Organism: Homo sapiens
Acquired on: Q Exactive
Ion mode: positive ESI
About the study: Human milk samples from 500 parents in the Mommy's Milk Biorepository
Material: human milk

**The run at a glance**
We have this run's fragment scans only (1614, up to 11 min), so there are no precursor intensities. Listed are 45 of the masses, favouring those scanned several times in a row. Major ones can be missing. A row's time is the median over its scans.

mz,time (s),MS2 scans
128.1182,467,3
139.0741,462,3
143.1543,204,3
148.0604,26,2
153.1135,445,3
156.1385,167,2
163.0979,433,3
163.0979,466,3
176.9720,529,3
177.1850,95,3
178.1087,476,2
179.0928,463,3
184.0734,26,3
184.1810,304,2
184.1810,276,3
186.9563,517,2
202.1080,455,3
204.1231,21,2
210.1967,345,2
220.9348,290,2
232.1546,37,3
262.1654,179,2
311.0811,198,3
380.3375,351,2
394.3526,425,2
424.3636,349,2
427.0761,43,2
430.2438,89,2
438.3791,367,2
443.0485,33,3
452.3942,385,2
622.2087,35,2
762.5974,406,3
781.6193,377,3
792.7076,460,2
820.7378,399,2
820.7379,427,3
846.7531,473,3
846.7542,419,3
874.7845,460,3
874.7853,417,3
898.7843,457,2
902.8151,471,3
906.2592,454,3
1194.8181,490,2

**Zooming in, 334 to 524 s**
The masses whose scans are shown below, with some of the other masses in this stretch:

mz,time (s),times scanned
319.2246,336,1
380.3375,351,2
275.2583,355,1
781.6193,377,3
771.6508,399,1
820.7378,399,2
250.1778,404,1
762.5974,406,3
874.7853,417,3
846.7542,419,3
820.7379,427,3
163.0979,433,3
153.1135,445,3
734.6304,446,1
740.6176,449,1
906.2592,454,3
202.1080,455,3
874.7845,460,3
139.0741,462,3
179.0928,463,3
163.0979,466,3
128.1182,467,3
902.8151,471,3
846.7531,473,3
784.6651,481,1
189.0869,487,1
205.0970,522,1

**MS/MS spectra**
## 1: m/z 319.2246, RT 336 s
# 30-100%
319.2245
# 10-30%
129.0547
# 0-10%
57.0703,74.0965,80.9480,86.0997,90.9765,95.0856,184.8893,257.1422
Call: Composition C18H32NaO3+; not identified further. This ion alone may not settle the call. (p = 0.98).
Peak formulas, by exact mass:
  m/z 57.0703 C4H9+
  m/z 95.0856 C7H11+
  m/z 129.0547 C6H9O3+
  m/z 319.2245 C18H32NaO3+ precursor

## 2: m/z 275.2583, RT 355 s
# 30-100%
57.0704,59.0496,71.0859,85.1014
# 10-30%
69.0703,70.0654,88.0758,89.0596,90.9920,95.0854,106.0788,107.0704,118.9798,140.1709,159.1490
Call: [M+H]+ of C16H34O3; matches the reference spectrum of CC(C)(CO)CCCCOCCCCC(C)(C)CO.
Peak formulas, by exact mass:
  m/z 57.0704 C4H9+
  m/z 59.0496 C3H7O+
  m/z 69.0703 C5H9+
  m/z 71.0859 C5H11+
  m/z 85.1014 C6H13+
  m/z 107.0704 C4H11O3+

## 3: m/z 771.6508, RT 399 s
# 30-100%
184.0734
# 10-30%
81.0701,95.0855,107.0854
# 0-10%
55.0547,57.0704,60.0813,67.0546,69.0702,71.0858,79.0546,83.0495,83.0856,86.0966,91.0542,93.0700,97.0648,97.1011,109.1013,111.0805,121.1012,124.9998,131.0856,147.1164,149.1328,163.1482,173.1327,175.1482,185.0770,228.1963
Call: By mass alone: 173.1327 C13H17+, 131.0856 C10H11+, 121.1012 C9H13+, 107.0854 C8H11+, 95.0855 C7H11+, 93.0700 C7H9+, 86.0966 C5H12N+, 83.0856 C6H11+, 81.0701 C6H9+, 67.0546 C5H7+. No formula scored well. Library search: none.

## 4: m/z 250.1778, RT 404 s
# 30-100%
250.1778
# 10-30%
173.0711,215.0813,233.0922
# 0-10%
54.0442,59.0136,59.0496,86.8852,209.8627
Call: Composition C13H25NNaO2+; not identified further. This ion alone may not settle the call.

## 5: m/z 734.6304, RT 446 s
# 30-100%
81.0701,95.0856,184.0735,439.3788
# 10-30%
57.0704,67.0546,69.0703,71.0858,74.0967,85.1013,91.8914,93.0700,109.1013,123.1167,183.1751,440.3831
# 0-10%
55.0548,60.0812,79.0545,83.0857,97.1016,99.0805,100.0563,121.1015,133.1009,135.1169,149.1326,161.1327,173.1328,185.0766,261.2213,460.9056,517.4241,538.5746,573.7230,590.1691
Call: Level 4: C45H84NO6+.
Peak formulas, by exact mass:
  m/z 55.0548 C4H7+
  m/z 57.0704 C4H9+
  m/z 67.0546 C5H7+
  m/z 69.0703 C5H9+
  m/z 71.0858 C5H11+
  m/z 79.0545 C6H7+
  m/z 81.0701 C6H9+
  m/z 83.0857 C6H11+
  m/z 85.1013 C6H13+
  m/z 93.0700 C7H9+
  m/z 95.0856 C7H11+
  m/z 97.1016 C7H13+
  m/z 99.0805 C6H11O+
  m/z 109.1013 C8H13+
  m/z 121.1015 C9H13+
  m/z 123.1167 C9H15+
  m/z 133.1009 C10H13+
  m/z 135.1169 C10H15+
  m/z 149.1326 C11H17+
  m/z 161.1327 C12H17+
  m/z 173.1328 C13H17+
  m/z 183.1751 C12H23O+
  m/z 261.2213 C18H29O+
  m/z 439.3788 C27H51O4+
  m/z 517.4241 C33H57O4+

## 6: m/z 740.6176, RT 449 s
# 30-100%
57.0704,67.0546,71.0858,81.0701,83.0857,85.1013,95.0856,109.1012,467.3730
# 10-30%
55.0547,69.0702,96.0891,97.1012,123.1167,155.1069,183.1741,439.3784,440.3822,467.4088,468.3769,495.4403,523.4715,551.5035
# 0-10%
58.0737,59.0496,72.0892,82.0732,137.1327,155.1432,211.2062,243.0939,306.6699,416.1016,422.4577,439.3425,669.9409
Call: By mass alone: 155.1432 C10H19O+, 155.1069 C9H15O2+, 137.1327 C10H17+, 123.1167 C9H15+, 109.1012 C8H13+, 97.1012 C7H13+, 95.0856 C7H11+, 85.1013 C6H13+, 83.0857 C6H11+, 81.0701 C6H9+, 71.0858 C5H11+, 69.0702 C5H9+, 67.0546 C5H7+, 59.0496 C3H7O+, 57.0704 C4H9+, 55.0547 C4H7+. Formula candidates: C47H82NO5+, score 0.36. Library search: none.

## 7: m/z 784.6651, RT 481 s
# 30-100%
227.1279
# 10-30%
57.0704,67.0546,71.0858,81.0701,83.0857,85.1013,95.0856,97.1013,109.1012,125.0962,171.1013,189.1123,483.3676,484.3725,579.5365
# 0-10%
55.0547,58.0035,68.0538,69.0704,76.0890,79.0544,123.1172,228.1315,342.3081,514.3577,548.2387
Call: By mass alone: 171.1013 C9H15O3+, 125.0962 C8H13O+, 123.1172 C9H15+, 109.1012 C8H13+, 97.1013 C7H13+, 95.0856 C7H11+, 85.1013 C6H13+, 83.0857 C6H11+, 81.0701 C6H9+, 79.0544 C6H7+, 71.0858 C5H11+, 69.0704 C5H9+, 67.0546 C5H7+, 57.0704 C4H9+, 55.0547 C4H7+. No formula scored well. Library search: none.

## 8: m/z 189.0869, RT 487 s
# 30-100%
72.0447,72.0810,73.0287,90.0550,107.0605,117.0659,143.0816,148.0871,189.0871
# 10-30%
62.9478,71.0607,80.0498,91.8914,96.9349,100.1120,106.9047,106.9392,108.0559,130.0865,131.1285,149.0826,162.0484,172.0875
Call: Composition C7H13N2O4+; not identified further. (p = 0.98).
Peak formulas, by exact mass:
  m/z 71.0607 C3H7N2+
  m/z 72.0447 C3H6NO+
  m/z 72.0810 C4H10N+
  m/z 73.0287 C3H5O2+
  m/z 80.0498 C5H6N+
  m/z 90.0550 C3H8NO2+
  m/z 107.0605 C6H7N2+
  m/z 117.0659 C4H9N2O2+
  m/z 130.0865 C6H12NO2+
  m/z 143.0816 C6H11N2O2+
  m/z 189.0871 C7H13N2O4+ precursor

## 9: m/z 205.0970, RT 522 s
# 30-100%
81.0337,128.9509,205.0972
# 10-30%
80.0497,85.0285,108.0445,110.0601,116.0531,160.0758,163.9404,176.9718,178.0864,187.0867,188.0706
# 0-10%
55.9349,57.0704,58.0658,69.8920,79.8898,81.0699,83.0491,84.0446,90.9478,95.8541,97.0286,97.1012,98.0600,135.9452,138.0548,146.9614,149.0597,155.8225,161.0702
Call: Likely formula C11H12N2O2 ([M+H]+, ion C11H13N2O2+). (p = 0.80).
Peak formulas, by exact mass:
  m/z 57.0704 C4H9+
  m/z 58.0658 C3H8N+
  m/z 80.0497 C5H6N+
  m/z 81.0337 C5H5O+
  m/z 81.0699 C6H9+
  m/z 83.0491 C5H7O+
  m/z 84.0446 C4H6NO+
  m/z 85.0285 C4H5O2+
  m/z 97.0286 C5H5O2+
  m/z 98.0600 C5H8NO+
  m/z 108.0445 C6H6NO+
  m/z 110.0601 C6H8NO+
  m/z 138.0548 C7H8NO2+
  m/z 149.0597 C9H9O2+
  m/z 160.0758 C10H10NO+
  m/z 161.0702 C9H9N2O+
  m/z 178.0864 C10H12NO2+
  m/z 187.0867 C11H11N2O+
  m/z 188.0706 C11H10NO2+
  m/z 205.0972 C11H13N2O2+ precursor

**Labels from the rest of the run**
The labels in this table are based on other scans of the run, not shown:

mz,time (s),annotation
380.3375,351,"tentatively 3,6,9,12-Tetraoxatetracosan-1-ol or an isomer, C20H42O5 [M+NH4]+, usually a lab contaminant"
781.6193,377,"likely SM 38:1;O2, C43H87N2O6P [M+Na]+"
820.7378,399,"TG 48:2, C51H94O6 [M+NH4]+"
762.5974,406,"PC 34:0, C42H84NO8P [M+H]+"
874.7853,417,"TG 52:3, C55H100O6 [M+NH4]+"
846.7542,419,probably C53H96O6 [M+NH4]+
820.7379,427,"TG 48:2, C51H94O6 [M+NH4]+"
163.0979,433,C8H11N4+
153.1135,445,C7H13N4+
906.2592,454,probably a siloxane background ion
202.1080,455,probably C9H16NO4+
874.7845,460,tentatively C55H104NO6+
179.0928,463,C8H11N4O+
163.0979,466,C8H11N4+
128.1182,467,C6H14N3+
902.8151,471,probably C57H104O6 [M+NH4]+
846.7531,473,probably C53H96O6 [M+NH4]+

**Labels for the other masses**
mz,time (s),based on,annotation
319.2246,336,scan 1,probably C18H32NaO3+
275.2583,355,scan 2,"putatively CC(C)(CO)CCCCOCCCCC(C)(C)CO, C16H34O3 [M+H]+, usually a lab contaminant"
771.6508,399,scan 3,no label
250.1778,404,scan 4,probably C13H25NNaO2+
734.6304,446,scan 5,C45H84NO6+
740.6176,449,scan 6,no label
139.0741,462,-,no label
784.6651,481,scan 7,no label
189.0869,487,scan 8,C7H13N2O4+
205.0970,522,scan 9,probably C11H12N2O2 [M+H]+